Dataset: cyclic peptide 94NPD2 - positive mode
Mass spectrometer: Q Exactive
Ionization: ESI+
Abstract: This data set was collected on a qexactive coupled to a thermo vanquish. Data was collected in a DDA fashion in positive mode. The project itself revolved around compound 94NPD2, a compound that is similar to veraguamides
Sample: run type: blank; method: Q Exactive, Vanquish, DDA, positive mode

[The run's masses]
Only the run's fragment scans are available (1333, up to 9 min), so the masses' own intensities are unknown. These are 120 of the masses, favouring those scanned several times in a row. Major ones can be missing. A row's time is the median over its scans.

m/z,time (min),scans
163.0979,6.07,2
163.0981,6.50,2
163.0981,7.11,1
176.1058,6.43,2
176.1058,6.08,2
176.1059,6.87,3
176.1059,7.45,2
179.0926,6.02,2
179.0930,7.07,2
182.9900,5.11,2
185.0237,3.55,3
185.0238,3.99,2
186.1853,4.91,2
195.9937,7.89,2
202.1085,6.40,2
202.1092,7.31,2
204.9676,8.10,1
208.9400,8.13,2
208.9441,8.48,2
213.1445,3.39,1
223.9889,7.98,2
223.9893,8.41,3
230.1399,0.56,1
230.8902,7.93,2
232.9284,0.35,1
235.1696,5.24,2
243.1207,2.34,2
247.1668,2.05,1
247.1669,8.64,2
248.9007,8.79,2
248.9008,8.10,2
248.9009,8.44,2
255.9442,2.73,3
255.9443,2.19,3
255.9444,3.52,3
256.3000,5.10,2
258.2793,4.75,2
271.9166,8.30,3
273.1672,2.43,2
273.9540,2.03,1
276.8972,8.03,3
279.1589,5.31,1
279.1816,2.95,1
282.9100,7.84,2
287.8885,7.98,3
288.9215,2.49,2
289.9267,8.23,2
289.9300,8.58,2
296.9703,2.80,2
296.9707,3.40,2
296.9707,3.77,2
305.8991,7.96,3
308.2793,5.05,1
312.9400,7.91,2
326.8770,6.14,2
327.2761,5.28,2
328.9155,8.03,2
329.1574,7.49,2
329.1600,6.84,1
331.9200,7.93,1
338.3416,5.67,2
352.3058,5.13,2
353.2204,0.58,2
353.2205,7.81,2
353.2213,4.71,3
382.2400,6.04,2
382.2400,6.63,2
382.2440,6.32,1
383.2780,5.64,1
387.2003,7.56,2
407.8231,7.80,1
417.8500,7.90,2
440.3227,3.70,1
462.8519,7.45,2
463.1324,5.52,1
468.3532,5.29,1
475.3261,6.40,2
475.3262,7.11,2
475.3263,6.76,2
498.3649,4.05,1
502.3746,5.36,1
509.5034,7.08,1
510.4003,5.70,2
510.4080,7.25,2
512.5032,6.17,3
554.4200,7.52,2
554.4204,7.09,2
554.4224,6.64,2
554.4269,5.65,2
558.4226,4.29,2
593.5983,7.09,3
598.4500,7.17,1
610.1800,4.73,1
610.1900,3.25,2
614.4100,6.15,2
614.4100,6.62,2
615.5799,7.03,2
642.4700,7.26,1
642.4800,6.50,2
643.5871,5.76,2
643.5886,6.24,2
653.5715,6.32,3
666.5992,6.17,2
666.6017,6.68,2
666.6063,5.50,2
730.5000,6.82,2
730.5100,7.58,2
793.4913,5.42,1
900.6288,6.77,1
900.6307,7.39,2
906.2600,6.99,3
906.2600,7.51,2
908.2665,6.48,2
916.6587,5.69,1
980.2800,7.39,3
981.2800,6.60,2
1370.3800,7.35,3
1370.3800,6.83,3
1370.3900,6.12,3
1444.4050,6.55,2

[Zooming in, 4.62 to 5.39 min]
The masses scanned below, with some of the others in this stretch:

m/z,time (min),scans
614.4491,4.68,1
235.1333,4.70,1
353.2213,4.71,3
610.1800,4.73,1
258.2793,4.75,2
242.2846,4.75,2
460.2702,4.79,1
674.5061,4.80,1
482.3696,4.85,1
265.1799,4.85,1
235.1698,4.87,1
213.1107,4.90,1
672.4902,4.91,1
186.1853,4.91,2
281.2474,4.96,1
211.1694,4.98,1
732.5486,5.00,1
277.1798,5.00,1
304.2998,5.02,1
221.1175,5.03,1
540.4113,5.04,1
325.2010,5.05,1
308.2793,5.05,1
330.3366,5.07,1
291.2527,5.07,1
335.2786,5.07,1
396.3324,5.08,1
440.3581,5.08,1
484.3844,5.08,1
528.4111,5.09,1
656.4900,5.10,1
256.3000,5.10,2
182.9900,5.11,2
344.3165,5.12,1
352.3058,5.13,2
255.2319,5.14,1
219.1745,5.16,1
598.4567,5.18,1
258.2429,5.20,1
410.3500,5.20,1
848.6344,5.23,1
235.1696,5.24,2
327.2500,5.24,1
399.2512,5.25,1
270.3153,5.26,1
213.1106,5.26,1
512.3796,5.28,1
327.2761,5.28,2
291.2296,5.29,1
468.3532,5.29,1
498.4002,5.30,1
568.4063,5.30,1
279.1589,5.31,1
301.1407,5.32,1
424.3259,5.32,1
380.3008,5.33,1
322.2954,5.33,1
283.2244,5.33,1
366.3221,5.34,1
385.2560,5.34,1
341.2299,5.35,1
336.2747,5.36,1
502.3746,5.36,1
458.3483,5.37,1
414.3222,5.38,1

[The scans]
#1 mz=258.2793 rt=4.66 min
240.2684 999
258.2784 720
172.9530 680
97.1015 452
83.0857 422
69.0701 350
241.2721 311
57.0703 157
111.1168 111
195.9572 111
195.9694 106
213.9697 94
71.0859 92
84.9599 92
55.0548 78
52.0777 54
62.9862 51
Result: Ion C16H36NO+, likely [M+H]+ of C16H35NO; structure open.
Annotated peaks:
  55.0548 = C4H7+
  57.0703 = C4H9+
  69.0701 = C5H9+
  71.0859 = C5H11+
  83.0857 = C6H11+
  97.1015 = C7H13+
  111.1168 = C8H15+
  240.2684 = C16H34N+ (H2O lost)
  258.2784 = C16H36NO+ precursor
Chance of each structure for C16H35NO [M+H]+:
  1-aminohexadecan-2-ol, CCCCCCCCCCCCCCC(O)CN: 23%
  something else: 77%

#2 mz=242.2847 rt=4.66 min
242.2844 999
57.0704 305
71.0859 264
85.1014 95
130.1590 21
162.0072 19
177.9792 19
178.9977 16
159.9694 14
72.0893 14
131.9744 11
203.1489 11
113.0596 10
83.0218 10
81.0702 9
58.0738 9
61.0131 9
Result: Ion formula C16H36N+; adduct and structure open.
Annotated peaks:
  57.0704 = C4H9+
  71.0859 = C5H11+
  85.1014 = C6H13+
  130.1590 = C8H20N+
  242.2844 = C16H36N+ precursor

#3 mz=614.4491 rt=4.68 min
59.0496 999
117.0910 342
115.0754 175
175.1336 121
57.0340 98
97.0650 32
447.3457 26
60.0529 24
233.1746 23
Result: Ion C30H64NO11+, likely [M+NH4]+ of C30H60O11; structure open. Likely class: Organooxygen compounds.
Annotated peaks:
  57.0340 = C3H5O+
  59.0496 = C3H7O+
  115.0754 = C6H11O2+
  117.0910 = C6H13O2+
  175.1336 = C9H19O3+
Chance of each structure for C30H60O11 [M+NH4]+:
  CC(O)COC(C)COC(C)COC(C)COC(C)COC(C)COC(C)COC(C)COC(C)COCC1CO1 (in silico): 16%
  CC(CO)OCC(C)OCC(C)OCC(C)OCC(C)OCC(C)OCC(C)OCC(C)OCC(C)OCC1CO1 (in silico): 6%
  something else: 78%

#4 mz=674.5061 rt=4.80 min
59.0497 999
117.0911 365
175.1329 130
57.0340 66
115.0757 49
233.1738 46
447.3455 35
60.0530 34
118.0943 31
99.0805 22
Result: PPG (11), CC(O)COC(C)COC(C)COC(C)COC(C)COC(C)COC(C)COC(C)COC(C)COC(C)COC(C)CO; C33H68O12, [M+NH4]+. No standard was run. Likely class: Organooxygen compounds.
Annotated peaks:
  57.0340 = C3H5O+
  59.0497 = C3H7O+
  115.0757 = C6H11O2+
  117.0911 = C6H13O2+
  175.1329 = C9H19O3+
  233.1738 = C12H25O4+
Chance of each structure for C33H68O12 [M+NH4]+:
  PPG (11), CC(O)COC(C)COC(C)COC(C)COC(C)COC(C)COC(C)COC(C)COC(C)COC(C)COC(C)CO: 94%
  something else: 6%

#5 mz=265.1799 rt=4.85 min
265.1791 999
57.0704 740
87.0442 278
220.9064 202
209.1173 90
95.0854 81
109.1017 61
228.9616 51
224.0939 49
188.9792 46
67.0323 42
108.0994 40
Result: Ion C16H25O3+, likely [M+H]+ of C16H24O3; structure open.
Annotated peaks:
  57.0704 = C4H9+
  87.0442 = C4H7O2+
  95.0854 = C7H11+
  109.1017 = C8H13+
  209.1173 = C12H17O3+ (C4H8 lost)
  265.1791 = C16H25O3+ precursor
Chance of each structure for C16H24O3 [M+H]+:
  2-(3,5-ditert-butyl-4-hydroxyphenyl)acetic acid, CC(C)(C)c1cc(CC(=O)O)cc(C(C)(C)C)c1O: 17%
  Methyl 3,5-di-tert-butyl-4-hydroxybenzoate, COC(=O)c1cc(C(C)(C)C)c(O)c(C(C)(C)C)c1: 13%
  something else: 70%

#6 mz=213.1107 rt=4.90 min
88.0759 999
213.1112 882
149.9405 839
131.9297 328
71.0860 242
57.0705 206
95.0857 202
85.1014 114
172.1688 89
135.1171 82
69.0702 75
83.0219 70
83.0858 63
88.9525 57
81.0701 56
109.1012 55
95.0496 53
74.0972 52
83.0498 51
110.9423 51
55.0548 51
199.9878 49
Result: Fragments with one fitting formula: 135.1171 C10H15+, 95.0857 C7H11+, 88.0759 C4H10NO+, 85.1014 C6H13+, 83.0858 C6H11+, 81.0701 C6H9+, 74.0972 C4H12N+, 71.0860 C5H11+, 69.0702 C5H9+, 57.0705 C4H9+, 55.0548 C4H7+. No confident formula. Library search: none.

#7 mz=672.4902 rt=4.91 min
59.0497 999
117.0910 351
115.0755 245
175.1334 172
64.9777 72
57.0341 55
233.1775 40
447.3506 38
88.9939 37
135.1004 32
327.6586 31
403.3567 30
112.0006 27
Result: Ion C33H70NO12+, likely [M+NH4]+ of C33H66O12; structure open. Likely class: Organooxygen compounds.
Annotated peaks:
  57.0341 = C3H5O+
  59.0497 = C3H7O+
  115.0755 = C6H11O2+
  117.0910 = C6H13O2+
  175.1334 = C9H19O3+
Chance of each structure for C33H66O12 [M+NH4]+:
  CC(O)COC(C)COC(C)COC(C)COC(C)COC(C)COC(C)COC(C)COC(C)COC(C)COCC1CO1 (in silico): 8%
  CC(CO)OCC(C)OCC(C)OCC(C)OCC(C)OCC(C)OCC(C)OCC(C)OCC(C)OCC(C)OCC1CO1 (in silico): 3%
  something else: 89%

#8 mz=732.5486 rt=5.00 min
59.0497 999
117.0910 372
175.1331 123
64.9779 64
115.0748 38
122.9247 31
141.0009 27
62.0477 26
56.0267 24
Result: PPG (12), CC(O)COC(C)COC(C)COC(C)COC(C)COC(C)COC(C)COC(C)COC(C)COC(C)COC(C)COC(C)CO; C36H74O13, [M+NH4]+. No standard was run.
Annotated peaks:
  59.0497 = C3H7O+
  117.0910 = C6H13O2+
  175.1331 = C9H19O3+
Chance of each structure for C36H74O13 [M+NH4]+:
  PPG (12), CC(O)COC(C)COC(C)COC(C)COC(C)COC(C)COC(C)COC(C)COC(C)COC(C)COC(C)COC(C)CO: 94%
  something else: 6%

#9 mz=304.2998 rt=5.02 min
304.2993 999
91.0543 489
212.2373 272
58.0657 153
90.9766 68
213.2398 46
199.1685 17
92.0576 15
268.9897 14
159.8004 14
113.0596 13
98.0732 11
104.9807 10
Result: Benzododecinium, CCCCCCCCCCCC[N+](C)(C)Cc1ccccc1 or a close isomer (C21H38N, [M]+).
Annotated peaks:
  58.0657 = C3H8N+
  91.0543 = C7H7+
  212.2373 = C14H30N+ (C7H8 lost)
  304.2993 = C21H38N+ precursor

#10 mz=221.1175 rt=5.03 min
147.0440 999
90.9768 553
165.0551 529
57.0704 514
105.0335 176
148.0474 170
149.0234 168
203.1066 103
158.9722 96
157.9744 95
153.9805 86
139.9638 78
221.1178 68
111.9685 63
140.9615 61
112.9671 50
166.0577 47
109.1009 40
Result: Ion C13H17O3+, likely [M+H]+ of C13H16O3; structure open.
Annotated peaks:
  57.0704 = C4H9+
  105.0335 = C7H5O+
  109.1009 = C8H13+
  147.0440 = C9H7O2+ (C4H10O lost)
  149.0234 = C8H5O3+ (C5H12 lost)
  165.0551 = C9H9O3+ (C4H8 lost)
  203.1066 = C13H15O2+ (H2O lost)
  221.1178 = C13H17O3+ precursor
Chance of each structure for C13H16O3 [M+H]+:
  3-(3-tert-butyl-4-hydroxyphenyl)prop-2-enoic acid, CC(C)(C)c1cc(C=CC(=O)O)ccc1O: 41%
  3-(5-tert-butyl-2-hydroxyphenyl)prop-2-enoic acid, CC(C)(C)c1ccc(O)c(C=CC(=O)O)c1: 6%
  something else: 53%

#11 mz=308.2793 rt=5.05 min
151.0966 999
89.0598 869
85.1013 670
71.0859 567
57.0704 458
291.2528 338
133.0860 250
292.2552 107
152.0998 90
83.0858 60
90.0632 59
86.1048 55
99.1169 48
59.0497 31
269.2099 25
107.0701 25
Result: Ion C16H38NO4+, likely [M+NH4]+ of C16H34O4; structure open.
Annotated peaks:
  57.0704 = C4H9+
  71.0859 = C5H11+
  83.0858 = C6H11+
  85.1013 = C6H13+
  99.1169 = C7H15+
  151.0966 = C6H15O4+
  291.2528 = C16H35O4+ (NH3 lost)
Chance of each structure for C16H34O4 [M+NH4]+:
  2-[2-(2-decoxyethoxy)ethoxy]ethanol, CCCCCCCCCCOCCOCCOCCO: 49%
  2-[2-[2-(8-methylnonoxy)ethoxy]ethoxy]ethanol, CC(C)CCCCCCCOCCOCCOCCO: 14%
  2-[2-[2-(3-methylnonoxy)ethoxy]ethoxy]ethanol, CCCCCCC(C)CCOCCOCCOCCO: 6%
  2-[2-[2-(7-methylnonoxy)ethoxy]ethoxy]ethanol, CCC(C)CCCCCCOCCOCCOCCO: 4%
  something else: 27%

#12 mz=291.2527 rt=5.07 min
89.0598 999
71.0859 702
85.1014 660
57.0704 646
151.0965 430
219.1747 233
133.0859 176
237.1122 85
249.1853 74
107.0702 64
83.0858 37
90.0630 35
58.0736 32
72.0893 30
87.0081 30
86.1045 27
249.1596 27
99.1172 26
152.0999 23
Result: Comes out with scan 11, and together they fit one molecule, C16H34O4, as [M+NH4]+ there and [M+H]+ here. Tentatively 2-[2-(2-decoxyethoxy)ethoxy]ethanol, CCCCCCCCCCOCCOCCOCCO or a related isomer (C16H34O4, [M+H]+).
Annotated peaks:
  57.0704 = C4H9+
  71.0859 = C5H11+
  85.1014 = C6H13+
  107.0702 = C4H11O3+
  151.0965 = C6H15O4+

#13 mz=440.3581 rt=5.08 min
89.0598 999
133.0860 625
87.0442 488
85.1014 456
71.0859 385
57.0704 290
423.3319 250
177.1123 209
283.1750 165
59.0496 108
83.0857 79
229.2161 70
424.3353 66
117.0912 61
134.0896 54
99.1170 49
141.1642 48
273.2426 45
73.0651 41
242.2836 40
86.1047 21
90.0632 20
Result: Ion C22H50NO7+, likely [M+NH4]+ of C22H46O7; structure open. Likely class: Organooxygen compounds.
Annotated peaks:
  57.0704 = C4H9+
  59.0496 = C3H7O+
  71.0859 = C5H11+
  73.0651 = C4H9O+
  83.0857 = C6H11+
  85.1014 = C6H13+
  87.0442 = C4H7O2+
  89.0598 = C4H9O2+
  99.1170 = C7H15+
  117.0912 = C6H13O2+
  133.0860 = C6H13O3+
  141.1642 = C10H21+
  177.1123 = C8H17O4+
  229.2161 = C14H29O2+
  242.2836 = C16H36N+
  283.1750 = C12H27O7+
  423.3319 = C22H47O7+ (NH3 lost)
Chance of each structure for C22H46O7 [M+NH4]+:
  CCCCCCCCCCOCCOCCOCCOCCOCCOCCO: 44%
  CC(C)CCCCCCCOCCOCCOCCOCCOCCOCCO: 7%
  something else: 49%

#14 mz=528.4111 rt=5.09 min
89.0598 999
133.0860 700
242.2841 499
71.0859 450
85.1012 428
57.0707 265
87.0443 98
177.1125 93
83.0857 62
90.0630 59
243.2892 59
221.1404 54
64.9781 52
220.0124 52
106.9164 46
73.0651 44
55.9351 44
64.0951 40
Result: Ion formula C26H58NO9+; adduct and structure open.
Annotated peaks:
  57.0707 = C4H9+
  71.0859 = C5H11+
  73.0651 = C4H9O+
  83.0857 = C6H11+
  85.1012 = C6H13+
  87.0443 = C4H7O2+
  89.0598 = C4H9O2+
  133.0860 = C6H13O3+
  177.1125 = C8H17O4+
  221.1404 = C10H21O5+
  242.2841 = C16H36N+

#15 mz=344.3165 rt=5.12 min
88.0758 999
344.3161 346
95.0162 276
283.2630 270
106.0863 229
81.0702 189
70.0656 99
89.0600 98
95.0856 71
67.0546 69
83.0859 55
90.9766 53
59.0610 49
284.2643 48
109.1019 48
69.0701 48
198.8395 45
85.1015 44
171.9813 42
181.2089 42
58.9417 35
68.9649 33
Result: Tentatively N,N-bis(2-hydroxyethyl)hexadecanamide, CCCCCCCCCCCCCCCC(=O)N(CCO)CCO or a related isomer (C20H41NO3, [M+H]+). Likely class: Fatty Acyls.
Annotated peaks:
  67.0546 = C5H7+
  69.0701 = C5H9+
  70.0656 = C4H8N+
  81.0702 = C6H9+
  83.0859 = C6H11+
  85.1015 = C6H13+
  88.0758 = C4H10NO+
  95.0856 = C7H11+
  106.0863 = C4H12NO2+
  109.1019 = C8H13+
  283.2630 = C18H35O2+ (C2H7NO lost)
  344.3161 = C20H42NO3+ precursor

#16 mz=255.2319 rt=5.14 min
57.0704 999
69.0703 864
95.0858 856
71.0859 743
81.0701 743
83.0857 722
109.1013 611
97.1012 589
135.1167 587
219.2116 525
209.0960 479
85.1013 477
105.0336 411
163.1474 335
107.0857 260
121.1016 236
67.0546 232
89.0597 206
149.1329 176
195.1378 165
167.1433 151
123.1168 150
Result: Ion formula C16H31O2+; adduct and structure open. Likely class: Fatty Acyls.
Annotated peaks:
  57.0704 = C4H9+
  67.0546 = C5H7+
  69.0703 = C5H9+
  71.0859 = C5H11+
  81.0701 = C6H9+
  83.0857 = C6H11+
  85.1013 = C6H13+
  95.0858 = C7H11+
  97.1012 = C7H13+
  107.0857 = C8H11+
  109.1013 = C8H13+
  121.1016 = C9H13+
  123.1168 = C9H15+
  135.1167 = C10H15+
  167.1433 = C11H19O+ (C5H12O lost)
  219.2116 = C16H27+ (2 H2O lost)

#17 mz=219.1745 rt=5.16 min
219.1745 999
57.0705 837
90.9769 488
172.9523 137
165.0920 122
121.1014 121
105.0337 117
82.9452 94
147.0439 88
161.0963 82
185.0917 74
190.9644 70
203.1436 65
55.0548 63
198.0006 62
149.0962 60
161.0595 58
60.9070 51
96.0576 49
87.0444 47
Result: Tentative composition C15H23O+.
Annotated peaks:
  55.0548 = C4H7+
  57.0705 = C4H9+
  105.0337 = C7H5O+
  121.1014 = C9H13+ (C6H10O lost)
  149.0962 = C10H13O+ (C5H10 lost)
  161.0963 = C11H13O+ (C4H10 lost)
  203.1436 = C14H19O+ (CH4 lost)
  219.1745 = C15H23O+ precursor

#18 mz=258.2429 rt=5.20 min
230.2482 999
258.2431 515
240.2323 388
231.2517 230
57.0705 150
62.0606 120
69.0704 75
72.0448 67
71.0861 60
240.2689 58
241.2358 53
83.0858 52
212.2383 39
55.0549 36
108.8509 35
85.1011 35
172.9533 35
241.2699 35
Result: Ion C15H32NO2+, likely [M+H]+ of C15H31NO2; structure open. Likely class: Carboxylic acids and derivatives.
Annotated peaks:
  57.0705 = C4H9+
  62.0606 = C2H8NO+
  69.0704 = C5H9+
  71.0861 = C5H11+
  72.0448 = C3H6NO+
  83.0858 = C6H11+
  230.2482 = C14H32NO+ (CO lost)
  240.2323 = C15H30NO+ (H2O lost)
  258.2431 = C15H32NO2+ precursor
Chance of each structure for C15H31NO2 [M+H]+:
  CCCCCCCCCCCCN(C=O)CCO (in silico): 20%
  something else: 80%

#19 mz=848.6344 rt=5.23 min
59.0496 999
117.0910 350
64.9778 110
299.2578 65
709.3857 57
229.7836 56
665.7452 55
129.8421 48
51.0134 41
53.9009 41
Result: [M+NH4]+ of C42H86O15, probably CC(O)COC(C)COC(C)COC(C)COC(C)COC(C)COC(C)COC(C)COC(C)COC(C)COC(C)COC(C)COC(C)COC(C)CO. This scan alone may not settle the call.
Annotated peaks:
  59.0496 = C3H7O+
  117.0910 = C6H13O2+
  299.2578 = C18H35O3+
Chance of each structure for C42H86O15 [M+NH4]+:
  CC(O)COC(C)COC(C)COC(C)COC(C)COC(C)COC(C)COC(C)COC(C)COC(C)COC(C)COC(C)COC(C)COC(C)CO: 72%
  something else: 28%

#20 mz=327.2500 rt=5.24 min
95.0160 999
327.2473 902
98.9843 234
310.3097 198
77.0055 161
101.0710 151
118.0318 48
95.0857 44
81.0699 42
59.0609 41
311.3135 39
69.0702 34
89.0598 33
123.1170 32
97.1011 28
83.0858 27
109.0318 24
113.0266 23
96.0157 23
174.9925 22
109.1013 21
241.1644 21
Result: Ion formula C17H36NaO4+; adduct and structure open. Another ion of the same compound would help confirm this. Much of the strong signal is not assigned to this ion.

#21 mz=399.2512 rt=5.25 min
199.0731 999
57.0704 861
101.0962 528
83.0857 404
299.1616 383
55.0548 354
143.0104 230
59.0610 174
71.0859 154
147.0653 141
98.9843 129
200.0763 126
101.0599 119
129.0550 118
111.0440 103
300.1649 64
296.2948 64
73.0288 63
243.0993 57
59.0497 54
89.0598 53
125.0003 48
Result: Tri(butoxyethyl)phosphate, CCCCOCCOP(=O)(OCCOCCCC)OCCOCCCC; C18H39O7P, [M+H]+. No standard was run.
Annotated peaks:
  55.0548 = C4H7+
  57.0704 = C4H9+ (*CCCC)
  59.0497 = C3H7O+
  71.0859 = C5H11+
  73.0288 = C3H5O2+
  83.0857 = C6H11+
  89.0598 = C4H9O2+
  98.9843 = H4O4P+
  101.0599 = C5H9O2+
  101.0962 = C6H13O+ (*CCOCCCC)
  111.0440 = C6H7O2+
  125.0003 = C2H6O4P+
  129.0550 = C6H9O3+
  143.0104 = C2H8O5P+
  147.0653 = C6H11O4+
  199.0731 = C6H16O5P+
  243.0993 = C8H20O6P+
  299.1616 = C12H28O6P+ (*OP(=O)(OCCOCCCC)OCCOCCCC)
Chance of each structure for C18H39O7P [M+H]+:
  Tri(butoxyethyl)phosphate, CCCCOCCOP(=O)(OCCOCCCC)OCCOCCCC: 94%
  something else: 6%

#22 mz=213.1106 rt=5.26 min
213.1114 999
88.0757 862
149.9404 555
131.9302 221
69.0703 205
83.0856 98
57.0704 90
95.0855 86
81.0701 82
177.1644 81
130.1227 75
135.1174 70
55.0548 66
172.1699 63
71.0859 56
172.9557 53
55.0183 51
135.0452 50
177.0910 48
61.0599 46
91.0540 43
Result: Fragments with one fitting formula: 135.1174 C10H15+, 88.0757 C4H10NO+, 83.0856 C6H11+, 81.0701 C6H9+, 71.0859 C5H11+, 69.0703 C5H9+, 57.0704 C4H9+, 55.0548 C4H7+, 55.0183 C3H3O+. No confident formula. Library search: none.

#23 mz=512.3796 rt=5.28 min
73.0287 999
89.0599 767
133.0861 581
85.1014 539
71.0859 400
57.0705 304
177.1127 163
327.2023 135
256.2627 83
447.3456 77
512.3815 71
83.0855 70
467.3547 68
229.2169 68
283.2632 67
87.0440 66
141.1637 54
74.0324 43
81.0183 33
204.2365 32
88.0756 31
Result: Ion C25H54NO9+, likely [M+NH4]+ of C25H50O9; structure open.
Annotated peaks:
  57.0705 = C4H9+
  71.0859 = C5H11+
  73.0287 = C3H5O2+
  83.0855 = C6H11+
  85.1014 = C6H13+
  87.0440 = C4H7O2+
  89.0599 = C4H9O2+
  133.0861 = C6H13O3+
  141.1637 = C10H21+
  177.1127 = C8H17O4+
  229.2169 = C14H29O2+
  256.2627 = C16H34NO+
  327.2023 = C14H31O8+
  467.3547 = C24H51O8+ (CH3NO lost)
  512.3815 = C25H54NO9+ precursor
Chance of each structure for C25H50O9 [M+NH4]+:
  CCCCCCCCCCOCCOCCOCCOCCOCCOCCOCCOC=O (in silico): 16%
  something else: 84%

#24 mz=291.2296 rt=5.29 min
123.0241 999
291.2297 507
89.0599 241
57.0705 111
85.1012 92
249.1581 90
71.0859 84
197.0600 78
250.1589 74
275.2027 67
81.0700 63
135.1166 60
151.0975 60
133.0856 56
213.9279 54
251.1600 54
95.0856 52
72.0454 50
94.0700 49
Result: Tentative composition C17H32NaO2+. Another ion of the same compound would help confirm this.

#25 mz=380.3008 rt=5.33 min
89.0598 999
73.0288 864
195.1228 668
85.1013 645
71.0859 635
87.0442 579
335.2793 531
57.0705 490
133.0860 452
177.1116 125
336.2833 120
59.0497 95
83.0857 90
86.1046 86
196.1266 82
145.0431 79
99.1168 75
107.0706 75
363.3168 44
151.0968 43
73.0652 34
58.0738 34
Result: Ion C19H42NO6+, likely [M+NH4]+ of C19H38O6; structure open. Likely class: Carboxylic acids and derivatives.
Annotated peaks:
  57.0705 = C4H9+
  59.0497 = C3H7O+
  71.0859 = C5H11+
  73.0288 = C3H5O2+
  83.0857 = C6H11+
  85.1013 = C6H13+
  87.0442 = C4H7O2+
  89.0598 = C4H9O2+
  99.1168 = C7H15+
  107.0706 = C4H11O3+
  133.0860 = C6H13O3+
  151.0968 = C6H15O4+
  177.1116 = C8H17O4+
  195.1228 = C8H19O5+
  335.2793 = C18H39O5+ (CH3NO lost)
Chance of each structure for C19H38O6 [M+NH4]+:
  CCCCCCCCCCOCCOCCOCCOCCOC=O (in silico): 18%
  something else: 82%

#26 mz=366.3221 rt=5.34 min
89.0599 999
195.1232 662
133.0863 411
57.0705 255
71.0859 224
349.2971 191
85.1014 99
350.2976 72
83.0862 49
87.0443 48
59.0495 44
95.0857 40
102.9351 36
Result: Ion C19H44NO5+, likely [M+NH4]+ of C19H40O5; structure open.
Annotated peaks:
  57.0705 = C4H9+
  59.0495 = C3H7O+
  71.0859 = C5H11+
  83.0862 = C6H11+
  85.1014 = C6H13+
  87.0443 = C4H7O2+
  195.1232 = C8H19O5+
  349.2971 = C19H41O5+ (NH3 lost)
Chance of each structure for C19H40O5 [M+NH4]+:
  2-[2-[2-(2-undecoxyethoxy)ethoxy]ethoxy]ethanol, CCCCCCCCCCCOCCOCCOCCOCCO: 50%
  2-[2-[2-[2-(9-methyldecoxy)ethoxy]ethoxy]ethoxy]ethanol, CC(C)CCCCCCCCOCCOCCOCCOCCO: 4%
  something else: 46%

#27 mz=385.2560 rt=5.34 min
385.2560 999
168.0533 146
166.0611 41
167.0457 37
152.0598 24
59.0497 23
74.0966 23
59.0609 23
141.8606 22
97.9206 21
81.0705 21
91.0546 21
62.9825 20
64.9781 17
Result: Comes out with scan 25, and together they fit one molecule, C19H38O6, as [M+NH4]+ there and [M+Na]+ here. That would make the ion C19H38NaO6+.
Annotated peaks:
  59.0497 = C3H7O+
  81.0705 = C6H9+
  91.0546 = C7H7+
  385.2560 = C19H38NaO6+ precursor

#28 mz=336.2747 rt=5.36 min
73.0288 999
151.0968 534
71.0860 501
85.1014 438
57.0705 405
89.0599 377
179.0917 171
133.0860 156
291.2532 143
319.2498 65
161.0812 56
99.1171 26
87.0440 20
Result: Ion C17H38NO5+, likely [M+NH4]+ of C17H34O5; structure open.
Annotated peaks:
  57.0705 = C4H9+
  71.0860 = C5H11+
  73.0288 = C3H5O2+
  85.1014 = C6H13+
  151.0968 = C6H15O4+
  161.0812 = C7H13O4+
  179.0917 = C7H15O5+
  291.2532 = C16H35O4+ (CH3NO lost)
  319.2498 = C17H35O5+ (NH3 lost)
Chance of each structure for C17H34O5 [M+NH4]+:
  CCCCCCCCCCOCCOCCOCCOC=O (in silico): 19%
  something else: 81%

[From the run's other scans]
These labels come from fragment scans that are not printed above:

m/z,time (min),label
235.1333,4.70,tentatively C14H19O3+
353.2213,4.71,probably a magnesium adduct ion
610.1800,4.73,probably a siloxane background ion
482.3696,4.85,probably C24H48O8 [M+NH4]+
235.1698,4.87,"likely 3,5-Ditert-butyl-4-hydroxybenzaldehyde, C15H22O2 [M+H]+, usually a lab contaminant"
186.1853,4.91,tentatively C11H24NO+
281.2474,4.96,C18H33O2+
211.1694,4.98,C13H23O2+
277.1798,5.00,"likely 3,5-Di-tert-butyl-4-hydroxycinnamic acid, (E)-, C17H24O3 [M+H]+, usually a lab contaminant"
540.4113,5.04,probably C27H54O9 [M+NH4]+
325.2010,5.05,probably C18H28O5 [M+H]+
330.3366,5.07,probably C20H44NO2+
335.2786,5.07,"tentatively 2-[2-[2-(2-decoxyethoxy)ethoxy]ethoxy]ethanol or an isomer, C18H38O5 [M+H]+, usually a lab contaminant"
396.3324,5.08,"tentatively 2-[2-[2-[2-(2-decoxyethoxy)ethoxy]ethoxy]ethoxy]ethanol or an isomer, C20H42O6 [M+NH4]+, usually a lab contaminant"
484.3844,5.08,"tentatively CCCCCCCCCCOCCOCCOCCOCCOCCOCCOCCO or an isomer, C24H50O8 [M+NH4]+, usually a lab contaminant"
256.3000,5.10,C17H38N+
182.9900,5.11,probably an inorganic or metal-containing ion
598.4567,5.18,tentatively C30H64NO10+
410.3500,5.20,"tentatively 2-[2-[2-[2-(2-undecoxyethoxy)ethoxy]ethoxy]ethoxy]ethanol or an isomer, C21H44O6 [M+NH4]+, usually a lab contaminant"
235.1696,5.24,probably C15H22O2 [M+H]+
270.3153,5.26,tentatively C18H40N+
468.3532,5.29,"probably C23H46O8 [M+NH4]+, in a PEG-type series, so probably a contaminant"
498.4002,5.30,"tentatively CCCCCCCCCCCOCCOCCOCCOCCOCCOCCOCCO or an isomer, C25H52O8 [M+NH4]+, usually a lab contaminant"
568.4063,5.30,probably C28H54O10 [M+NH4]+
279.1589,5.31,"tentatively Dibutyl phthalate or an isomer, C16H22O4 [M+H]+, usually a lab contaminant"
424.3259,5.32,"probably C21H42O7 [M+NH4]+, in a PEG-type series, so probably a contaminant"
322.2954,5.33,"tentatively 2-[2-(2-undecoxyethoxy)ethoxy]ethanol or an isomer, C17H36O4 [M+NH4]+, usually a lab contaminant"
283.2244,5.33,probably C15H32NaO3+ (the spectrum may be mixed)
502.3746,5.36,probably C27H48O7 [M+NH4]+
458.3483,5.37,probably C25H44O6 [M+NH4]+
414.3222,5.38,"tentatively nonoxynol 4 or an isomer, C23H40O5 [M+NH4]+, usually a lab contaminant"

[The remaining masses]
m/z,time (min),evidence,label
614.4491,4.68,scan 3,probably C30H60O11 [M+NH4]+
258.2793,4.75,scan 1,probably C16H35NO [M+H]+
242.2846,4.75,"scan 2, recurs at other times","C16H36N+ (perhaps background, or a peak's tail)"
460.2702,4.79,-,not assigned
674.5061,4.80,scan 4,"PPG (11), C33H68O12 [M+NH4]+, usually a lab contaminant"
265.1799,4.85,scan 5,probably C16H24O3 [M+H]+
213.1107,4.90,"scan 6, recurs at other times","not assigned (perhaps background, or a peak's tail)"
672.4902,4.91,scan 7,probably C33H66O12 [M+NH4]+
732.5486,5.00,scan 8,"PPG (12), C36H74O13 [M+NH4]+, usually a lab contaminant"
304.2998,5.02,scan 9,"Benzododecinium or an isomer, C21H38N [M]+, usually a lab contaminant"
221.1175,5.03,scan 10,probably C13H16O3 [M+H]+
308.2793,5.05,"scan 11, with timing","probably [M+NH4]+ of the molecule that gives 291.2527 (tentatively 2-[2-(2-decoxyethoxy)ethoxy]ethanol or an isomer), usually a lab contaminant"
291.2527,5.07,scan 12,"tentatively 2-[2-(2-decoxyethoxy)ethoxy]ethanol or an isomer, C16H34O4 [M+H]+, usually a lab contaminant"
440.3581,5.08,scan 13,"probably C22H46O7 [M+NH4]+, in a PEG-type series, so probably a contaminant"
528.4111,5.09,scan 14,"C26H58NO9+, in a PEG-type series, so probably a contaminant"
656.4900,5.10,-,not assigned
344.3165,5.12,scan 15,"tentatively N,N-bis(2-hydroxyethyl)hexadecanamide or an isomer, C20H41NO3 [M+H]+, usually a lab contaminant"
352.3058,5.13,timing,"probably [M+NH4]+ of the molecule that gives 335.2786 (C18H38O5), usually a lab contaminant"
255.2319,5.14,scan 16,C16H31O2+
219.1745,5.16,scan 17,tentatively C15H23O+
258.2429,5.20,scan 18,probably C15H31NO2 [M+H]+
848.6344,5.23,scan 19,"likely CC(O)COC(C)COC(C)COC(C)COC(C)COC(C)COC(C)COC(C)COC(C)COC(C)COC(C)COC(C)COC(C)COC(C)CO, C42H86O15 [M+NH4]+, usually a lab contaminant"
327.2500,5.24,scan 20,probably C17H36NaO4+ (the spectrum may be mixed)
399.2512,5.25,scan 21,"Tri(butoxyethyl)phosphate, C18H39O7P [M+H]+, usually a lab contaminant"
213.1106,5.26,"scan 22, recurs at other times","not assigned (perhaps background, or a peak's tail)"
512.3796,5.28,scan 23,"probably C25H50O9 [M+NH4]+, in a PEG-type series, so probably a contaminant"
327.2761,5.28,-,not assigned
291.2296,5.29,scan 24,tentatively C17H32NaO2+
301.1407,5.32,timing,"probably [M+Na]+ of the molecule that gives 279.1589 (tentatively Dibutyl phthalate or an isomer), usually a lab contaminant"
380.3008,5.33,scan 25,"probably C19H38O6 [M+NH4]+, in a PEG-type series, so probably a contaminant"
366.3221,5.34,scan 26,probably C19H40O5 [M+NH4]+
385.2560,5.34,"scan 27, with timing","probably [M+Na]+ of the molecule that gives 380.3008 (C19H38O6), in a PEG-type series, so probably a contaminant"
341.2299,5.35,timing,"probably [M+Na]+ of the molecule that gives 336.2747 (C17H34O5), in a PEG-type series, so probably a contaminant"
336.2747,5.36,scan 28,"probably C17H34O5 [M+NH4]+, in a PEG-type series, so probably a contaminant"

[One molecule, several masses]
- At 5.07 min, 2 masses probably come from one molecule, tentatively 2-[2-(2-decoxyethoxy)ethoxy]ethanol or an isomer (C16H34O4), usually a lab contaminant: 291.2527 [M+H]+ and 308.2793 [M+NH4]+.
- At 5.07 min, 2 masses probably come from one molecule, tentatively 2-[2-[2-(2-decoxyethoxy)ethoxy]ethoxy]ethanol or an isomer (C18H38O5), usually a lab contaminant: 335.2786 [M+H]+ and 352.3058 [M+NH4]+.
- At 5.31 min, 2 masses probably come from one molecule, tentatively Dibutyl phthalate or an isomer (C16H22O4), usually a lab contaminant: 279.1589 [M+H]+ and 301.1407 [M+Na]+.
- At 5.33 min, 2 masses probably come from one molecule, C19H38O6, in a PEG-type series, so probably a contaminant: 380.3008 [M+NH4]+ and 385.2560 [M+Na]+.
- At 5.36 min, 2 masses probably come from one molecule, C17H34O5, in a PEG-type series, so probably a contaminant: 336.2747 [M+NH4]+ and 341.2299 [M+Na]+.